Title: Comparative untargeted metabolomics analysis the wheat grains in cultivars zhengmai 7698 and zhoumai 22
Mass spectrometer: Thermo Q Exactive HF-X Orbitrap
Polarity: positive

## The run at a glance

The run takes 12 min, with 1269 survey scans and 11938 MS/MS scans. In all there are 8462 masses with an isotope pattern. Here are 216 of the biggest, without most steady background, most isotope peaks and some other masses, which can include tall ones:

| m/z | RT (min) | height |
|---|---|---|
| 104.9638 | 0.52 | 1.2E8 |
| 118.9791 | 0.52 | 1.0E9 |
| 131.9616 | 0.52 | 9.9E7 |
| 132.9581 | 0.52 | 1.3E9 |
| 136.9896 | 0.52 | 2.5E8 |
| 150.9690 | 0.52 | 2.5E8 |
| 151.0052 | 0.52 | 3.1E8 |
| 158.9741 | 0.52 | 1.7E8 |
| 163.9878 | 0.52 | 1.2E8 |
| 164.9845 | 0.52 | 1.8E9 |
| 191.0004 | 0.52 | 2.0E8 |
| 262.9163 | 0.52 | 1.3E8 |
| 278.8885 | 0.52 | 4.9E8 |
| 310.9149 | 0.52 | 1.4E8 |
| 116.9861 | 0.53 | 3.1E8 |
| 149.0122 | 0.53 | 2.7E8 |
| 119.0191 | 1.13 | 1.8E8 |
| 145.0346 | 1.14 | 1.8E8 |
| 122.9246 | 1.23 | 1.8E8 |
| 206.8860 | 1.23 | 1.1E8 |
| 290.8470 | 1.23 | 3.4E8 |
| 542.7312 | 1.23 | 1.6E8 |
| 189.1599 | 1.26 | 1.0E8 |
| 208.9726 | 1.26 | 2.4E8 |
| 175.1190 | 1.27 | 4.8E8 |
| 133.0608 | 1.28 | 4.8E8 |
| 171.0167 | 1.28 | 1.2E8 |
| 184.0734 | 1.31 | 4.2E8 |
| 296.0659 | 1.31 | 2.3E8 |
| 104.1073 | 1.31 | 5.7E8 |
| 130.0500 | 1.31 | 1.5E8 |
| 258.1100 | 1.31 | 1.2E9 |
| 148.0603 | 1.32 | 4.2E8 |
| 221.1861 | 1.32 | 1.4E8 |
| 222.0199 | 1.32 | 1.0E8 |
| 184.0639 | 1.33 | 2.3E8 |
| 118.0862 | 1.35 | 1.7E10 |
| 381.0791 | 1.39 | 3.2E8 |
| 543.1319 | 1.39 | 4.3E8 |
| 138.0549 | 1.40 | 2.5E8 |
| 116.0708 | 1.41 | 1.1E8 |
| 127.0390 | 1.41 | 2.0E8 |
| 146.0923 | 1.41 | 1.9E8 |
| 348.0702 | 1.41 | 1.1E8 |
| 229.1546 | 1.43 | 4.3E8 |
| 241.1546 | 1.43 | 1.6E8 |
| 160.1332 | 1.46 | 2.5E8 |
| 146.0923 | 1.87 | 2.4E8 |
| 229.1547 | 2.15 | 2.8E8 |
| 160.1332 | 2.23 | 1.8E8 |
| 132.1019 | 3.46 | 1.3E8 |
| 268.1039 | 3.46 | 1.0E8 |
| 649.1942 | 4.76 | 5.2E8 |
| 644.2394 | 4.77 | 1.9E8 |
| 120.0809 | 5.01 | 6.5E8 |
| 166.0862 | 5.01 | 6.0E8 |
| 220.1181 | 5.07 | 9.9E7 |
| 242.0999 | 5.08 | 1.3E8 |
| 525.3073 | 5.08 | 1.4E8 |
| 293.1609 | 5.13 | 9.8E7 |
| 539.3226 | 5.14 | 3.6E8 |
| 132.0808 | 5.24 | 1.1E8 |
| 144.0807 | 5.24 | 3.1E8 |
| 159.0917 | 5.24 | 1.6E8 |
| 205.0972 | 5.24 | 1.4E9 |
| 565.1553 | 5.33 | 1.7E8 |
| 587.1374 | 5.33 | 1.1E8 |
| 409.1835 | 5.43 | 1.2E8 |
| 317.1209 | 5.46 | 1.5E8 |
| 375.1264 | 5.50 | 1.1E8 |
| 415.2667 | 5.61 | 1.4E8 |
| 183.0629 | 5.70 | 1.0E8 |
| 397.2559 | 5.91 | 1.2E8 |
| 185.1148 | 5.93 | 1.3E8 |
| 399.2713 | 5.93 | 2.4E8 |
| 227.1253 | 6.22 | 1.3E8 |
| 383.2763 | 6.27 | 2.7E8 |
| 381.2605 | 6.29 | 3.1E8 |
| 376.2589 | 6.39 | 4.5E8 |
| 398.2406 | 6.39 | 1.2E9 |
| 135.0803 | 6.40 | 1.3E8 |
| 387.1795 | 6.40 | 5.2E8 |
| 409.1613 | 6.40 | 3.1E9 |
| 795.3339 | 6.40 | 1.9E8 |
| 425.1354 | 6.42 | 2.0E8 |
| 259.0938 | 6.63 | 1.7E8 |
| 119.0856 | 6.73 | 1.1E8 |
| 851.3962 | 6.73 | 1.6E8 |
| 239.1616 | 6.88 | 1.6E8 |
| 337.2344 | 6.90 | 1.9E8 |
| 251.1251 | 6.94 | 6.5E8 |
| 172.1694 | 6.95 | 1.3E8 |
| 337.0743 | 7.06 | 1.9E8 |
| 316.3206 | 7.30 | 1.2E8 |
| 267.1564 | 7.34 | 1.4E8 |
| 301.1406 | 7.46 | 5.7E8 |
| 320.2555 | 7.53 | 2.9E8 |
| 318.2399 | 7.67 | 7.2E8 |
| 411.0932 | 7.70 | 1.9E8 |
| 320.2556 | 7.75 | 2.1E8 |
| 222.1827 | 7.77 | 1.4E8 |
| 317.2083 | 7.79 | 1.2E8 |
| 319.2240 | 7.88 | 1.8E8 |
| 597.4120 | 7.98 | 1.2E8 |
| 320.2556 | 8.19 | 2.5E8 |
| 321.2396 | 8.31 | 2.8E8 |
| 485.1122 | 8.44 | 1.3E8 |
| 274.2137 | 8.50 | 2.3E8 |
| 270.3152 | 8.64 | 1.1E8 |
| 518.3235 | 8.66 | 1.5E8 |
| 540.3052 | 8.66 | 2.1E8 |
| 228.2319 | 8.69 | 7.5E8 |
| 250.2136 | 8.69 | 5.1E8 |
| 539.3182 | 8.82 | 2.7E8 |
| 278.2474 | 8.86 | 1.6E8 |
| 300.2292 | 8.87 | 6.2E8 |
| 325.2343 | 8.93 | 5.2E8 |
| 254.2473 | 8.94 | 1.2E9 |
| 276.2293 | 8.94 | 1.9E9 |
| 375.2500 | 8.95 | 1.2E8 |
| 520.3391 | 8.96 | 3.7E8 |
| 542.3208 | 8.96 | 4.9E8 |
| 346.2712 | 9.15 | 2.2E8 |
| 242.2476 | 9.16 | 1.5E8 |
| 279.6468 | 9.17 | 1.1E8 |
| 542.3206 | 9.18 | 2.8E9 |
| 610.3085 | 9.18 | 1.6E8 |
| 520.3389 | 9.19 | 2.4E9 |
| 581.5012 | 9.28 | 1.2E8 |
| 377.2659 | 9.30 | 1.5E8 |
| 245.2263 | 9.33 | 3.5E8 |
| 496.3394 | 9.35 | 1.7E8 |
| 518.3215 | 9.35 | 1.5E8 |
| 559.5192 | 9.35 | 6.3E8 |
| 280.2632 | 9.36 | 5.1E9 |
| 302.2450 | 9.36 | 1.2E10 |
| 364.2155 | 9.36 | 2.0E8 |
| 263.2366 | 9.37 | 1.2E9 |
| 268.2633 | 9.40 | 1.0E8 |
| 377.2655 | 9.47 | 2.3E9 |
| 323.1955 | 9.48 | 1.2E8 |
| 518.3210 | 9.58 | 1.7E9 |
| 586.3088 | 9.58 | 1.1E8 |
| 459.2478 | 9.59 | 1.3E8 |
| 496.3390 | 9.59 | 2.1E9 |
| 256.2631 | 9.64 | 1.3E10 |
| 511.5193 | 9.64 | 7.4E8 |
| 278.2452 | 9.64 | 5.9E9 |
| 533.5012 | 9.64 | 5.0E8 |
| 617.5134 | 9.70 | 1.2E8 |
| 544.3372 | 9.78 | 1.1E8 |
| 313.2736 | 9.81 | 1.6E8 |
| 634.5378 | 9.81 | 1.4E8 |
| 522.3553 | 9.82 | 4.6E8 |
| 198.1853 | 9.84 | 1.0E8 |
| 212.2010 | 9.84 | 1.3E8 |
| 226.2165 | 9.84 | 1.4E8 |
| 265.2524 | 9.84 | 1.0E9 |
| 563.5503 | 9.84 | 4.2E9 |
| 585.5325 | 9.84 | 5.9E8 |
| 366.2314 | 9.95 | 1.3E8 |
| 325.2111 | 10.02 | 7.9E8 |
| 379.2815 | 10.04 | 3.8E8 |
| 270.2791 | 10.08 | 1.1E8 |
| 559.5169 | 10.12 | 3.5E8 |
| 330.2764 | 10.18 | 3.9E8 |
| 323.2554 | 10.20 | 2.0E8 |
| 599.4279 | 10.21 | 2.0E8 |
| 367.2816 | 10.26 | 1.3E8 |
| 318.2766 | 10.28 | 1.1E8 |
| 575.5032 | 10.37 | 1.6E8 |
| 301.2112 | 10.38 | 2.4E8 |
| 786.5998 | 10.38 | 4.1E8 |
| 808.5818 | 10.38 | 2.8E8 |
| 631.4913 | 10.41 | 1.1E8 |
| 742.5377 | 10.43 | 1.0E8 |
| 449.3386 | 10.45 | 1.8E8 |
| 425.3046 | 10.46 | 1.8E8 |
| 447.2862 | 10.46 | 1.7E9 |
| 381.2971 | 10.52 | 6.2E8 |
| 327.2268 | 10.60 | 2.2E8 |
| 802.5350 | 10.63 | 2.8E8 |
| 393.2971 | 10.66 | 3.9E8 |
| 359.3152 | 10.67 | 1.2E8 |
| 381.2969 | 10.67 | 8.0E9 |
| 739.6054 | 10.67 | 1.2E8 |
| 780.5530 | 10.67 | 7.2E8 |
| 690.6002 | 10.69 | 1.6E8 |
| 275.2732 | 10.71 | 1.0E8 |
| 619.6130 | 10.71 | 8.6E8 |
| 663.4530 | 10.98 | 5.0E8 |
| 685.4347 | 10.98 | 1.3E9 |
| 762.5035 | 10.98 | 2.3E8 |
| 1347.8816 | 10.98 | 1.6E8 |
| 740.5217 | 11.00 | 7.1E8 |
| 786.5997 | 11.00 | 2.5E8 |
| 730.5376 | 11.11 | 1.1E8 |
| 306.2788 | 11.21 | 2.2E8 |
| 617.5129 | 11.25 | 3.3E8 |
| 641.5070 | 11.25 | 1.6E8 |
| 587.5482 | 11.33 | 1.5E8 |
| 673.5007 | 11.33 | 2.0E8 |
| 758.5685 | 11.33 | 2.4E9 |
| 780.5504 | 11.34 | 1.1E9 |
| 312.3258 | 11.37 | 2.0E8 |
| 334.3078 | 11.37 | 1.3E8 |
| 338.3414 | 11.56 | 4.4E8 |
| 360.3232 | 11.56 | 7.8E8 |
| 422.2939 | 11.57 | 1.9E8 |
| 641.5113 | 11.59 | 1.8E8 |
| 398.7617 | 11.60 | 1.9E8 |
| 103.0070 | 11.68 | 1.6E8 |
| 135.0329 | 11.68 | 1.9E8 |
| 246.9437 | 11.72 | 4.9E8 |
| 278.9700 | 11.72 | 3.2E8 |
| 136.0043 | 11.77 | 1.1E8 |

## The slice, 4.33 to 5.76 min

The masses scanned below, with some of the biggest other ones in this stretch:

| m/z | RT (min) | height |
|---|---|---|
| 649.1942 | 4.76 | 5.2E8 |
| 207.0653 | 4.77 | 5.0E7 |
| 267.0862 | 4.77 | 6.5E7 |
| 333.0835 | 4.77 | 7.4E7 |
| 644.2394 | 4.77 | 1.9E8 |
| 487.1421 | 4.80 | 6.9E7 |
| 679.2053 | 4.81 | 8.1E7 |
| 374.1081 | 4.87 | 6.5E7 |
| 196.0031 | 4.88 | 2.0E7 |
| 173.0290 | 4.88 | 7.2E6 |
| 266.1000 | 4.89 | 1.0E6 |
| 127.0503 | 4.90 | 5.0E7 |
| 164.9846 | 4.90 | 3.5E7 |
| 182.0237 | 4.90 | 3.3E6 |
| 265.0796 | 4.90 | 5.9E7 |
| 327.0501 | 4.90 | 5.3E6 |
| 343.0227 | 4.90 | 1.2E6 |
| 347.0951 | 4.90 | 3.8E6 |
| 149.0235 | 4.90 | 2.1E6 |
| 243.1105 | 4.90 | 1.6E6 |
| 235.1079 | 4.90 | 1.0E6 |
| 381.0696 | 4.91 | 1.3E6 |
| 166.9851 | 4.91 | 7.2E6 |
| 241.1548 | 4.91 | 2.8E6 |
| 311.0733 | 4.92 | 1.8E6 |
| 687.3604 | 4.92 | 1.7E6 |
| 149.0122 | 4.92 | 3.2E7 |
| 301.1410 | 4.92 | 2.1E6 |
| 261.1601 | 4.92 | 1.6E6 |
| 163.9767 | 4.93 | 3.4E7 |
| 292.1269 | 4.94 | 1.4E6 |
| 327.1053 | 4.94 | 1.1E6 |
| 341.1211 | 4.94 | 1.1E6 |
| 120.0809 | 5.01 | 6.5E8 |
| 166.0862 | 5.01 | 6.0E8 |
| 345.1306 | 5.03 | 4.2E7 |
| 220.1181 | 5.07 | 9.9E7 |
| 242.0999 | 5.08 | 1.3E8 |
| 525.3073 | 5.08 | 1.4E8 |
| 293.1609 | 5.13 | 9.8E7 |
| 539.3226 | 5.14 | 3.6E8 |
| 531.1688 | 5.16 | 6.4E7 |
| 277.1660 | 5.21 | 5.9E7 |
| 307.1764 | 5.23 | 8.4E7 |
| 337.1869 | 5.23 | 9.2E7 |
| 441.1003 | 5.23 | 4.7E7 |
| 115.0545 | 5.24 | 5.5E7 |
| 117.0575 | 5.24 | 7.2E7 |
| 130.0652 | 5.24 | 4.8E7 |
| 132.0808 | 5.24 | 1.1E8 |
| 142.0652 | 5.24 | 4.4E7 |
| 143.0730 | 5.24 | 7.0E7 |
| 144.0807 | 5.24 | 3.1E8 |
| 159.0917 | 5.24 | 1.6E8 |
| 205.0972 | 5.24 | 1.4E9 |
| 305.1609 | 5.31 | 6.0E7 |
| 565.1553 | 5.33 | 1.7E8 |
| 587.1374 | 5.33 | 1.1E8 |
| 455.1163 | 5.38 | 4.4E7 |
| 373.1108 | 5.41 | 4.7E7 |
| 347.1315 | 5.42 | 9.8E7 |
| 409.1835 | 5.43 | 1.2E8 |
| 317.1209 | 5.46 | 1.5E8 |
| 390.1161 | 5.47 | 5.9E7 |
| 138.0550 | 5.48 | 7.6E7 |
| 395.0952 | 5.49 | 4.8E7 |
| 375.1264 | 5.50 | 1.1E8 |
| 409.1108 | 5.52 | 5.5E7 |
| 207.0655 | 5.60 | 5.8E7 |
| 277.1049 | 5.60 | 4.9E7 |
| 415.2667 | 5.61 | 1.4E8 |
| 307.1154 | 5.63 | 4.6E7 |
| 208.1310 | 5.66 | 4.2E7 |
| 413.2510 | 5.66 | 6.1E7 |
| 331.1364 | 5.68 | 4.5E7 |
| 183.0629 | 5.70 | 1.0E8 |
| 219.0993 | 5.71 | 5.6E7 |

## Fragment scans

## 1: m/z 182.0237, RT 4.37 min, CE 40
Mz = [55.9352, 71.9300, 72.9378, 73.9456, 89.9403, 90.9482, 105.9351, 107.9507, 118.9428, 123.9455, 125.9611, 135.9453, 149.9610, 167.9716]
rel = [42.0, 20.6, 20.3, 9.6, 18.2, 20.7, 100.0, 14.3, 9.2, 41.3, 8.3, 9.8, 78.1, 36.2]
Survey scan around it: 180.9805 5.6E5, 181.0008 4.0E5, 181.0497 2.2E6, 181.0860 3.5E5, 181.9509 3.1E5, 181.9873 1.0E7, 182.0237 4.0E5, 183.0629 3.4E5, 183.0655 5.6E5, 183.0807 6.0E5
Reads as inorganic or metal-containing ion. (p = 0.80) The spectrum may be mixed.

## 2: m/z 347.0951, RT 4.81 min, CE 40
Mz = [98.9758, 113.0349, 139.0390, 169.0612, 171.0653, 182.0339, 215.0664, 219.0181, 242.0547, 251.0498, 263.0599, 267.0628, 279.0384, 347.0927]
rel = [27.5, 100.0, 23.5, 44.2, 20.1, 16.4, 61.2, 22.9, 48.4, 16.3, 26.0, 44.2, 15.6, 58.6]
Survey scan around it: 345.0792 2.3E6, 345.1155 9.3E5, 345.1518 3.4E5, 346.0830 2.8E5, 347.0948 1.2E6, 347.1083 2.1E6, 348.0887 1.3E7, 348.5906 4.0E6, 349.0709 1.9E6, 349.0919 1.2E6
Low-mass fragments fit 169.0612 C7H9N2O3+, 113.0349 C4H5N2O2+. Formula: undetermined. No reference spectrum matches. The spectrum may be mixed.

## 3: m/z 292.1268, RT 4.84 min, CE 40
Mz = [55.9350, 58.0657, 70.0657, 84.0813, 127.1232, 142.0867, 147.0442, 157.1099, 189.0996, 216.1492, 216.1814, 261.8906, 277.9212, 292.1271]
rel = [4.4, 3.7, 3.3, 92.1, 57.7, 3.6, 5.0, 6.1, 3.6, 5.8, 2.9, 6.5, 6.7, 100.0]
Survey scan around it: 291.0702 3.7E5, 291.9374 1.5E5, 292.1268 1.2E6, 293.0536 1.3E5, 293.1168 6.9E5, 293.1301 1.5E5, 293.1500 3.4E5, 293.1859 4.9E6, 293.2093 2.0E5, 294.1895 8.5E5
Low-mass fragments fit 127.1232 C7H15N2+, 84.0813 C5H10N+. Commonly read as 84.0813 (lysine or pipecolate immonium), though other structures fit. Candidate ion formulas, none certain: C12H19N3NaO4+, score 0.11. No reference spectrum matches.

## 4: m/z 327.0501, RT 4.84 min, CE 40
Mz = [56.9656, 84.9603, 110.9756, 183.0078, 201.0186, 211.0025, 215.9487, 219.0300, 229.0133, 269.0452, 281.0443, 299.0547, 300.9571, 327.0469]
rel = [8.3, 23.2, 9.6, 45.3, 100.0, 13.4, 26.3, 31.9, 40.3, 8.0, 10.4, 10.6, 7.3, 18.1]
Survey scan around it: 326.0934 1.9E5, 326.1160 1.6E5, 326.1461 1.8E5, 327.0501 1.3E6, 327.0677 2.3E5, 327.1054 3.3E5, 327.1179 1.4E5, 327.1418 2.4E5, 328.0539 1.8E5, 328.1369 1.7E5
Reads as metal adduct ion. (p = 0.68)

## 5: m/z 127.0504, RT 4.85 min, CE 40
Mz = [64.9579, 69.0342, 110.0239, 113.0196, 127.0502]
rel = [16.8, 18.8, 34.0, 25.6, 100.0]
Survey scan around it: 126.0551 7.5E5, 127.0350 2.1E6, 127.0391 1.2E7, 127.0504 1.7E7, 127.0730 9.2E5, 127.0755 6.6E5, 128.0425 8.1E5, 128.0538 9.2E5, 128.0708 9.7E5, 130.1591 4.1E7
Mass differences fit NH3 to 110.0239. C5H7N2O2+; most likely C5H6N2O2 as [M+H]+. No structure assigned. (p = 0.71).
Ranked candidates for C5H6N2O2 [M+H]+:
  0.34 6-methyl-1H-pyrimidine-2,4-dione, Cc1cc(=O)[nH]c(=O)[nH]1
  0.03 3-hydroxyfuran-2-carboximidamide, N=C(N)c1occc1O
  0.63 not listed

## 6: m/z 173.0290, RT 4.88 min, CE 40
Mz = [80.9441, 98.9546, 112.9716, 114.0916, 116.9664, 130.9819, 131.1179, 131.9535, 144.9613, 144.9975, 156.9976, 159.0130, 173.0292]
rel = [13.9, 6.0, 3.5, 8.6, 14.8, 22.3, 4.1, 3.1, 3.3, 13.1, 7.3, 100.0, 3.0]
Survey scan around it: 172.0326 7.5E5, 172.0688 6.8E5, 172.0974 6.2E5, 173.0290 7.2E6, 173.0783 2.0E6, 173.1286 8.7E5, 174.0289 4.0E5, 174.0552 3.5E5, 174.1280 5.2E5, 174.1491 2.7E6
Probably not a sample metabolite as such: magnesium adduct ion, MgC4H6N4ONa+. (p = 0.83)

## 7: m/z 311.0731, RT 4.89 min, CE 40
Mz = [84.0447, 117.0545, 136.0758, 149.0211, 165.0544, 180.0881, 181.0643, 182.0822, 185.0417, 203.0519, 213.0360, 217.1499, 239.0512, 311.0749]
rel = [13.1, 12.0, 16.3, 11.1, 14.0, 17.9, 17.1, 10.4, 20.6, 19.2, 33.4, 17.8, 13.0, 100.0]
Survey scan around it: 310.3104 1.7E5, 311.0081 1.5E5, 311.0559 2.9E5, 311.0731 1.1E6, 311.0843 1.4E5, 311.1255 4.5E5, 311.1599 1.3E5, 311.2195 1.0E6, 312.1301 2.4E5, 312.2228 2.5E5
Mass differences fit C6H10O5 to 149.0211. Low-mass fragments fit 117.0545 C5H9O3+, 84.0447 C4H6NO+. Commonly read as 84.0447 (glutamate or glutamine fragment), though other structures fit. Formula: undetermined. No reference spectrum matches. The spectrum may be mixed.

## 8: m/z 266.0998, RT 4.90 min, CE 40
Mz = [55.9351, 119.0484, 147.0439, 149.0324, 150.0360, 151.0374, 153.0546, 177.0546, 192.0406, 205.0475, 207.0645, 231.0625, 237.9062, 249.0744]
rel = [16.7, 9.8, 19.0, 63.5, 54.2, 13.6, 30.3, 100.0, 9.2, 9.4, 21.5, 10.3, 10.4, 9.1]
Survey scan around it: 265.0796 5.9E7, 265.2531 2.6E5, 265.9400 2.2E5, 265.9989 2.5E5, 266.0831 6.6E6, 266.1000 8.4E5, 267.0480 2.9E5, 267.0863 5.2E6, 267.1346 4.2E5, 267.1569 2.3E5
Formula: undetermined. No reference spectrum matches. The spectrum may be mixed.

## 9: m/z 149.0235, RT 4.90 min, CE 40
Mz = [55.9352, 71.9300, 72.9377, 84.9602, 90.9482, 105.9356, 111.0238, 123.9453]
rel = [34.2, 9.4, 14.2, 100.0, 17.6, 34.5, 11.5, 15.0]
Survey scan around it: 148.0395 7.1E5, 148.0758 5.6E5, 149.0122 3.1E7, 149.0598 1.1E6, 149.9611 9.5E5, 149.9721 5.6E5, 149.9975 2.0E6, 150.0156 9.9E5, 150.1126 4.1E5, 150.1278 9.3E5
Reads as inorganic or metal-containing ion. (p = 0.65) The spectrum may be mixed.

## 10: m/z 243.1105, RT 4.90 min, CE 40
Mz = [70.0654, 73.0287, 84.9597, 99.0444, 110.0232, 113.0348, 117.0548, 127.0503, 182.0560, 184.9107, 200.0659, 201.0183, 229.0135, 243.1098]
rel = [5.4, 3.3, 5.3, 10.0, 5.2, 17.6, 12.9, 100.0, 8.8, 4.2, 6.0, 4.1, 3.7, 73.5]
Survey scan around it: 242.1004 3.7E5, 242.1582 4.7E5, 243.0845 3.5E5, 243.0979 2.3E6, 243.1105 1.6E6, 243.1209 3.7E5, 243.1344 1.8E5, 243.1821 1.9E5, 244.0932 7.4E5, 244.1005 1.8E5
C12H16N2NaO2+; most likely C12H16N2O2 as [M+Na]+. No structure assigned. Another ion of the same compound would help confirm this. (p = 0.76) The spectrum may be mixed.

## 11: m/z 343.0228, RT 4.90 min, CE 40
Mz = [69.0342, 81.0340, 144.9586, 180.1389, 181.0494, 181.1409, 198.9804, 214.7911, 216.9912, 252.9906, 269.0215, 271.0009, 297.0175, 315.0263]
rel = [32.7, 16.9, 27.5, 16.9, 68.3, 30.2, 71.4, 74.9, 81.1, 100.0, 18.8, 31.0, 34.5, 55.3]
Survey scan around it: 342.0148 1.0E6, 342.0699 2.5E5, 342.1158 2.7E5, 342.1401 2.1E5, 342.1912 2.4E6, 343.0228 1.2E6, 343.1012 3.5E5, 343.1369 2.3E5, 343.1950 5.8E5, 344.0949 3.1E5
Mass differences fit CH2O2 to 297.0175. Low-mass fragments fit 81.0340 C5H5O+, 69.0342 C4H5O+. Formula: undetermined. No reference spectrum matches. The spectrum may be mixed.

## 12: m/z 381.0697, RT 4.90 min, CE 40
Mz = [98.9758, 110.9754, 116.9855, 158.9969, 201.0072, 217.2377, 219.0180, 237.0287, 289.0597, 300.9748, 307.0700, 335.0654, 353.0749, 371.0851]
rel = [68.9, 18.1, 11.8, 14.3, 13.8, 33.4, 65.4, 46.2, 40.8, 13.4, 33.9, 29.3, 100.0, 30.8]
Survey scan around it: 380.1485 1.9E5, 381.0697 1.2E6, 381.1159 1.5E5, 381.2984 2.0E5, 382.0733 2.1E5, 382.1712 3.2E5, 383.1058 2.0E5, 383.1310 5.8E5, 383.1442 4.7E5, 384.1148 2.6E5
Mass differences fit CO to 353.0749, CH2O2 to 335.0654, C2H2O3 to 307.0700, C6H10O5 to 219.0180. Formula: undetermined. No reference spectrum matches.

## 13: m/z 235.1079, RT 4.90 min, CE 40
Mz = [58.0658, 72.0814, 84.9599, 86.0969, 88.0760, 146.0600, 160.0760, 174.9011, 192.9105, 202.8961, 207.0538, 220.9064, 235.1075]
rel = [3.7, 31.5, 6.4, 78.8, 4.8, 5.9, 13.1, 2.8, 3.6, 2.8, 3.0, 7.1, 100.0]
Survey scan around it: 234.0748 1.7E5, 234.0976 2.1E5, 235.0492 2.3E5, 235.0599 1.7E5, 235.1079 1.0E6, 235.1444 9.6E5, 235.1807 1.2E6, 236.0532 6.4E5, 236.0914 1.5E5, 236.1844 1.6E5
The ion is C12H15N2O3+. A better scan would help confirm this. The spectrum may be mixed.

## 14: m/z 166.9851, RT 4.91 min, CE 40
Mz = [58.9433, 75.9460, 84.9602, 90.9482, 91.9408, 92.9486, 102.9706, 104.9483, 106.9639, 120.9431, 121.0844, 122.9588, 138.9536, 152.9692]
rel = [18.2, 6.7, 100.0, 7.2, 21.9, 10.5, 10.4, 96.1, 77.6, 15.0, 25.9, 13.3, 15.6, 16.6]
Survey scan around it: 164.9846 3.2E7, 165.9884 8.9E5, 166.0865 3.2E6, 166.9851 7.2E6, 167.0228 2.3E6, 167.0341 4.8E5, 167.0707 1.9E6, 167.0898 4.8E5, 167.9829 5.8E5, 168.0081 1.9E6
Reads as inorganic or metal-containing ion. (p = 0.80)

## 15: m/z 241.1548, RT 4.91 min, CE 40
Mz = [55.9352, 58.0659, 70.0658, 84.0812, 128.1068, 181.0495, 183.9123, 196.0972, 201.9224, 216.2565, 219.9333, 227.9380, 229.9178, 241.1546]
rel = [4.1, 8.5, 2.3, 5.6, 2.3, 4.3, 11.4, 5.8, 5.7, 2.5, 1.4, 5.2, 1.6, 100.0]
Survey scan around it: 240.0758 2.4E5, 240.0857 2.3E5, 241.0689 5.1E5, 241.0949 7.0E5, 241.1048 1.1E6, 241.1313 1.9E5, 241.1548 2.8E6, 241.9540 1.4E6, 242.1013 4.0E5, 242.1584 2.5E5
Mass differences fit C2H7N to 196.0972. Tentative composition C12H21N2O3+.

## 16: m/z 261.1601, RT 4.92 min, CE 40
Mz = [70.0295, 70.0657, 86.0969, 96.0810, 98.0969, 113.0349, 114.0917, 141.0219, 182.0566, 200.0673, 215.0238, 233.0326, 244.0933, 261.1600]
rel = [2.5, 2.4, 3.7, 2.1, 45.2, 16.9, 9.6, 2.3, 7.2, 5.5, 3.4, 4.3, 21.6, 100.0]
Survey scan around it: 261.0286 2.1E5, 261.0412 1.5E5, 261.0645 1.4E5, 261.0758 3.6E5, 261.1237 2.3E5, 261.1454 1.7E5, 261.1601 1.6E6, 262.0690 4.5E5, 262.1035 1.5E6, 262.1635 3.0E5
Tentative composition C15H21N2O2+. (p = 0.63) The spectrum may be mixed.

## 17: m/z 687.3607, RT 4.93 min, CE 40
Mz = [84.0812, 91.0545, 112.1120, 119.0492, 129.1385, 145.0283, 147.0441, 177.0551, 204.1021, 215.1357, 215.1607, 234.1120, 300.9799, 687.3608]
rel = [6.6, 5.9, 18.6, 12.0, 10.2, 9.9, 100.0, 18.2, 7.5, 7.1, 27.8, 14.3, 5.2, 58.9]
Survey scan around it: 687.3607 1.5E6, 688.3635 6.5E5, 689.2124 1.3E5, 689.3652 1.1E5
Low-mass fragments fit 129.1385 C7H17N2+, 112.1120 C7H14N+, 91.0545 C7H7+, 84.0812 C5H10N+. Formula: undetermined. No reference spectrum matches.

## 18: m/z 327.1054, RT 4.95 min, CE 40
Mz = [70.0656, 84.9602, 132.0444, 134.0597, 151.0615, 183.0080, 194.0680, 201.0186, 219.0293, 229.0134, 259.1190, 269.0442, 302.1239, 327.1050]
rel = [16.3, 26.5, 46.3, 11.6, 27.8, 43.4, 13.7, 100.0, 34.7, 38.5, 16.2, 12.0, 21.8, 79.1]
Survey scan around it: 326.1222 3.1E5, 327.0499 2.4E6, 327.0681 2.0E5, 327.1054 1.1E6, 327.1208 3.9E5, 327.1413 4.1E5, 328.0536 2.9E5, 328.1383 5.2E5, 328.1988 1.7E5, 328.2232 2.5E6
Low-mass fragments fit 70.0656 C4H8N+. Commonly read as 70.0656 (proline immonium), though other structures fit. Formula: undetermined. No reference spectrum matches. The spectrum may be mixed.

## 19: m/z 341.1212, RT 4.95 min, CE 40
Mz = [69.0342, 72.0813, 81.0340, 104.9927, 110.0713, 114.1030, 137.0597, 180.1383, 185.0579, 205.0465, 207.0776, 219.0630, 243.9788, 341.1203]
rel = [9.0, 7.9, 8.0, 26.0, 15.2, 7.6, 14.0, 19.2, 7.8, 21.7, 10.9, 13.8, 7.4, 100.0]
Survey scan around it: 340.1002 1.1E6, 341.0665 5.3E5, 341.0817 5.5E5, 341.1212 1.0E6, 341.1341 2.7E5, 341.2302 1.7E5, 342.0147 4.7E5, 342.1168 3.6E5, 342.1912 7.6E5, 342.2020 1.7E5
Low-mass fragments fit 110.0713 C5H8N3+, 81.0340 C5H5O+, 72.0813 C4H10N+, 69.0342 C4H5O+. Commonly read as 110.0713 (histidine immonium), though other structures fit. Formula: undetermined. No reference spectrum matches. The spectrum may be mixed.

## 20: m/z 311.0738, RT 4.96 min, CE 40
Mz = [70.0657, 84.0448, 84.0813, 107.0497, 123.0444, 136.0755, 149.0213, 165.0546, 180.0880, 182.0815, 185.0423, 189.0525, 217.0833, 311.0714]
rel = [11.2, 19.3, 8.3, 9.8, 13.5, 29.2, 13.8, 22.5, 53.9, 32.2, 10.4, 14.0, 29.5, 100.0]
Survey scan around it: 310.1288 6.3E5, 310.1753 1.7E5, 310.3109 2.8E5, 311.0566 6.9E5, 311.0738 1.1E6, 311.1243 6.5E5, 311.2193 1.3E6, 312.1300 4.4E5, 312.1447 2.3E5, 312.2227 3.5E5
Low-mass fragments fit 123.0444 C7H7O2+, 107.0497 C7H7O+, 84.0813 C5H10N+, 84.0448 C4H6NO+, 70.0657 C4H8N+. Commonly read as 84.0813 (lysine or pipecolate immonium), 84.0448 (glutamate or glutamine fragment), 70.0657 (proline immonium), though other structures fit. Formula: undetermined. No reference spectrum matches. The spectrum may be mixed.

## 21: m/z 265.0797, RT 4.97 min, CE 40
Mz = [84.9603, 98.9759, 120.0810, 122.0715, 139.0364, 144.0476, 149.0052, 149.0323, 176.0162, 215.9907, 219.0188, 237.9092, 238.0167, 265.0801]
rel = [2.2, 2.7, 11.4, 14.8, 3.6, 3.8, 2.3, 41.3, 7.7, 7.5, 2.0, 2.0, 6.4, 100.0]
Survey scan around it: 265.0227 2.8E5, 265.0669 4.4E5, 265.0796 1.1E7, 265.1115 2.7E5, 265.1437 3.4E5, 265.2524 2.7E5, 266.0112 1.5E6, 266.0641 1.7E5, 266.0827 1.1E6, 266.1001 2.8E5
[M+Na]+ of C10H14N2O5; best candidate, uncertain: Thymidine, Cc1cn(C2CC(O)C(CO)O2)c(=O)[nH]c1=O. (p = 0.51).
Ranked candidates for C10H14N2O5 [M+Na]+:
  0.51 Thymidine, Cc1cn(C2CC(O)C(CO)O2)c(=O)[nH]c1=O
  0.04 Cc1cn(C2OCC(O)C2CO)c(=O)nc1O
  0.45 not listed

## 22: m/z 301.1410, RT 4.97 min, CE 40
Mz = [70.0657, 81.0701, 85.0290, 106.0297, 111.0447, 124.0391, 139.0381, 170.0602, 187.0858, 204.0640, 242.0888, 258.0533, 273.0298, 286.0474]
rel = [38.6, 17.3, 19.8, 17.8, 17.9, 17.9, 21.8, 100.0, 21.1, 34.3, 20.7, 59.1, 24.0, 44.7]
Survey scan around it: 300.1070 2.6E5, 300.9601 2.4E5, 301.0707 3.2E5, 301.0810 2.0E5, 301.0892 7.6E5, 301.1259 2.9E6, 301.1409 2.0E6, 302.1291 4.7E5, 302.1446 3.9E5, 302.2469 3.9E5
Low-mass fragments fit 111.0447 C6H7O2+, 85.0290 C4H5O2+, 81.0701 C6H9+, 70.0657 C4H8N+. Commonly read as 70.0657 (proline immonium), though other structures fit. Formula: undetermined. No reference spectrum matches. The spectrum may be mixed.

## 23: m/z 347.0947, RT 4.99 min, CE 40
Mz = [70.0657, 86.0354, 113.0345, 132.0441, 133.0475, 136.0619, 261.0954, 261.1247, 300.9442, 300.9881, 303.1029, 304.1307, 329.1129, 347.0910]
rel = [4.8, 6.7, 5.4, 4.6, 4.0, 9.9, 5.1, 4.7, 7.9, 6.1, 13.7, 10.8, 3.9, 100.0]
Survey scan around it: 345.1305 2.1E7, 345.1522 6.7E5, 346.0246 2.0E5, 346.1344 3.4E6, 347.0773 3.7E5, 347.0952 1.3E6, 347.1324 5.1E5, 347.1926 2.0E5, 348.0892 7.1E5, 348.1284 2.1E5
Mass differences fit C3H2O3 to 261.0954. Low-mass fragments fit 113.0345 C4H5N2O2+, 70.0657 C4H8N+. Commonly read as 70.0657 (proline immonium), though other structures fit. Formula: undetermined. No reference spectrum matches.

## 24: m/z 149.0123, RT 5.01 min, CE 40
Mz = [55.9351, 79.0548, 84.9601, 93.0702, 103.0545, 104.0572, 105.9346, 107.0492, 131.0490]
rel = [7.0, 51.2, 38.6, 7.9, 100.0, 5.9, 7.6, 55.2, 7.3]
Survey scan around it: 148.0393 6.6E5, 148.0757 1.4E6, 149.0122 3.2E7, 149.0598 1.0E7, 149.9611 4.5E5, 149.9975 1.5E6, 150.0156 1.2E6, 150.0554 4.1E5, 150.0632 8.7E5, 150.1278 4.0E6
Probably not a sample metabolite as such: calcium adduct ion, CaC3H9O4+. A better scan would help confirm this. (p = 0.94)

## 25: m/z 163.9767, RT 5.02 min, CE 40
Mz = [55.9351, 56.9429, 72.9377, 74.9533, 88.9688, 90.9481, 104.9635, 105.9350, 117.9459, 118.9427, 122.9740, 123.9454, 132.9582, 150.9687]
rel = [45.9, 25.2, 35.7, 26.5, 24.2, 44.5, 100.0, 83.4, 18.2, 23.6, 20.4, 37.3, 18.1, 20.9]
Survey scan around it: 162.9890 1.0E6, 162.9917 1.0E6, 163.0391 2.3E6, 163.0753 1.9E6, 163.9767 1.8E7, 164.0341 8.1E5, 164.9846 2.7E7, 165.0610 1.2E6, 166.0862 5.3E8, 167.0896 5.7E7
Reads as inorganic or metal-containing ion. (p = 0.80)

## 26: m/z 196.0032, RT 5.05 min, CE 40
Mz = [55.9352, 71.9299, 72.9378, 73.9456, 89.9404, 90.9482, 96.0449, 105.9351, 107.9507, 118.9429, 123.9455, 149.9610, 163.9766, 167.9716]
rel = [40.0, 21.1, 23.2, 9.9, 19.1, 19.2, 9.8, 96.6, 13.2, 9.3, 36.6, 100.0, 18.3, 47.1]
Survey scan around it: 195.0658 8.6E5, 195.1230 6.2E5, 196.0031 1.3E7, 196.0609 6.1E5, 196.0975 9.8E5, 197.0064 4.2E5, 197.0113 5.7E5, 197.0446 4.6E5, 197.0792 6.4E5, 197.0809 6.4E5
Reads as inorganic or metal-containing ion. (p = 0.80)

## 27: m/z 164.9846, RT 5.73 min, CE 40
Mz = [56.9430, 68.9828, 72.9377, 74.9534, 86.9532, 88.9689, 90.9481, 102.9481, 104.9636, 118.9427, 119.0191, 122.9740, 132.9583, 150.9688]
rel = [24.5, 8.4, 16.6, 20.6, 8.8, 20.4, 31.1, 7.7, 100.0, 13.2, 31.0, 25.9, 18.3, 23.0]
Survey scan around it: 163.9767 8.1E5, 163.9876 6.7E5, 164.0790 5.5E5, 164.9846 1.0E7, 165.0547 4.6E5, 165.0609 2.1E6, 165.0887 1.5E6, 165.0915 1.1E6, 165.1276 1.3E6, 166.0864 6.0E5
Reads as inorganic or metal-containing ion. (p = 0.80)

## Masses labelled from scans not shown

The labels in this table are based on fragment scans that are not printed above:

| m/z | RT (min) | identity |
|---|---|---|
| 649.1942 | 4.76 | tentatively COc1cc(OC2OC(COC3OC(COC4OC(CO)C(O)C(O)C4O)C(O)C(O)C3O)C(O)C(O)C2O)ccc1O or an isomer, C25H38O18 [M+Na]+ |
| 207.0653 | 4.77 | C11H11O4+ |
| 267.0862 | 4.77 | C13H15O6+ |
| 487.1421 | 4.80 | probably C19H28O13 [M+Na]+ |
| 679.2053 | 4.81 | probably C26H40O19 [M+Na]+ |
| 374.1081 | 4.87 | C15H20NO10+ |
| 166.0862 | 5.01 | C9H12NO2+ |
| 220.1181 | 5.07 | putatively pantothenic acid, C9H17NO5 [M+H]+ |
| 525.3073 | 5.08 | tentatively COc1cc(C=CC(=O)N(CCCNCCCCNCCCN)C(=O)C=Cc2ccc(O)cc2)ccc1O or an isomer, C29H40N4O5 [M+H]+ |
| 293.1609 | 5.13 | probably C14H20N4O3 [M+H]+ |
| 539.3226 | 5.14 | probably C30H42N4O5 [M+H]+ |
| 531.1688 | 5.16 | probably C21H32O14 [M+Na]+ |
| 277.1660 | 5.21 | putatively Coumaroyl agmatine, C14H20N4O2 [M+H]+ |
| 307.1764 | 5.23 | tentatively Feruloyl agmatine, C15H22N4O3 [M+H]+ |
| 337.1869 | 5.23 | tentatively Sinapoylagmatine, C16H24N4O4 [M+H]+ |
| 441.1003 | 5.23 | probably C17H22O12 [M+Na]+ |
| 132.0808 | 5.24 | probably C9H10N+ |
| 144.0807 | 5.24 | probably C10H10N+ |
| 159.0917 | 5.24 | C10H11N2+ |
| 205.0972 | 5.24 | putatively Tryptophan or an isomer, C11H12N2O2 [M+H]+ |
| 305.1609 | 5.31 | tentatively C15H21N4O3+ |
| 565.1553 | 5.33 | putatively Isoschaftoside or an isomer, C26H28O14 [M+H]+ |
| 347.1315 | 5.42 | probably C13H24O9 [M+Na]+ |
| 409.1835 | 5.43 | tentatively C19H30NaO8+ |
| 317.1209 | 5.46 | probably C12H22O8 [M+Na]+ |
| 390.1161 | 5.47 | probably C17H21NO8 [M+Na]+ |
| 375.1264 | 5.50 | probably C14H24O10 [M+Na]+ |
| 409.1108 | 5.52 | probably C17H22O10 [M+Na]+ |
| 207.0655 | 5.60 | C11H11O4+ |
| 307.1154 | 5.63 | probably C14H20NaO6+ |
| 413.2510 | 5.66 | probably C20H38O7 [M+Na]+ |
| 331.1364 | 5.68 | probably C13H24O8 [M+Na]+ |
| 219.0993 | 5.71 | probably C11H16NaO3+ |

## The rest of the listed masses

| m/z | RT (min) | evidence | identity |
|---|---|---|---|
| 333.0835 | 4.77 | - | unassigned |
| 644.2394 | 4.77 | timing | probably [M+NH4]+ of the molecule that gives 649.1942 (C25H38O18) |
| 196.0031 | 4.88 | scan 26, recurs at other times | probably an inorganic or metal-containing ion (perhaps background, or a peak's tail) |
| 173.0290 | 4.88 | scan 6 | probably a magnesium adduct ion |
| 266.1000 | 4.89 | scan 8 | unassigned |
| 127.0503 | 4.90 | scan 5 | probably C5H6N2O2 [M+H]+ |
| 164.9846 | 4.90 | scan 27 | probably an inorganic or metal-containing ion |
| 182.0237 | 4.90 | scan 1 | probably an inorganic or metal-containing ion |
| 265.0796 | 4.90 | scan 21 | tentatively Thymidine, C10H14N2O5 [M+Na]+ |
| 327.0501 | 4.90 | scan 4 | probably a metal adduct ion |
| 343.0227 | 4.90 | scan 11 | unassigned |
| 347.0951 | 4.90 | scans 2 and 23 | unassigned |
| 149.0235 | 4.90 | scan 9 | probably an inorganic or metal-containing ion |
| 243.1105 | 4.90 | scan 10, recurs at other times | probably C12H16N2O2 [M+Na]+ (the spectrum may be mixed) (perhaps background, or a peak's tail) |
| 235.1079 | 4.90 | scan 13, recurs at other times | probably C12H15N2O3+ (the spectrum may be mixed) (perhaps background, or a peak's tail) |
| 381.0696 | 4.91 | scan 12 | unassigned |
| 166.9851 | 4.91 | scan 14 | probably an inorganic or metal-containing ion |
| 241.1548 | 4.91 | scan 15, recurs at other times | tentatively C12H21N2O3+ (perhaps background, or a peak's tail) |
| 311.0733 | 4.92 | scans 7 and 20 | unassigned |
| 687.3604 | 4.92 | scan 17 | unassigned |
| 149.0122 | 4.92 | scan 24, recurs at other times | probably a calcium adduct ion (perhaps background, or a peak's tail) |
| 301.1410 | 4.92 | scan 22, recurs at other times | unassigned (perhaps background, or a peak's tail) |
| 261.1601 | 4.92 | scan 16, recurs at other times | tentatively C15H21N2O2+ (the spectrum may be mixed) (perhaps background, or a peak's tail) |
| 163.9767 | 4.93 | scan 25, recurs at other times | probably an inorganic or metal-containing ion (perhaps background, or a peak's tail) |
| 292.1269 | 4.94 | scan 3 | unassigned |
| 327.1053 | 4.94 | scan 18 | unassigned |
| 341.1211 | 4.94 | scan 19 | unassigned |
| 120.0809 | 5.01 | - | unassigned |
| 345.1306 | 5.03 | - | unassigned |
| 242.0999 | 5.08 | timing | probably [M+Na]+ of the molecule that gives 220.1181 (putatively pantothenic acid) |
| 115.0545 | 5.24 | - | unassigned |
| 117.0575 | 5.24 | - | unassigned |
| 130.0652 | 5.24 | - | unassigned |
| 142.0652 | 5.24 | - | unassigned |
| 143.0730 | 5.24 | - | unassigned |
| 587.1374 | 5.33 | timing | probably [M+Na]+ of the molecule that gives 565.1553 (putatively Isoschaftoside or an isomer) |
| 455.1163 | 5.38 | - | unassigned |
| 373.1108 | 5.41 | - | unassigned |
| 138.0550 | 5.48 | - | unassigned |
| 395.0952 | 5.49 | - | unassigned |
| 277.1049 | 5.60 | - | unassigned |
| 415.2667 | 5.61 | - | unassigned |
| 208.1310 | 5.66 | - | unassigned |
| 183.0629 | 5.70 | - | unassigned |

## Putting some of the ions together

- At 4.76 min, 2 masses probably come from one molecule, tentatively COc1cc(OC2OC(COC3OC(COC4OC(CO)C(O)C(O)C4O)C(O)C(O)C3O)C(O)C(O)C2O)ccc1O or an isomer (C25H38O18): 649.1942 [M+Na]+ and 644.2394 [M+NH4]+.
- At 5.07 min, 2 masses probably come from one molecule, putatively pantothenic acid (C9H17NO5): 220.1181 [M+H]+ and 242.0999 [M+Na]+.
- At 5.33 min, 2 masses probably come from one molecule, putatively Isoschaftoside or an isomer (C26H28O14): 565.1553 [M+H]+ and 587.1374 [M+Na]+.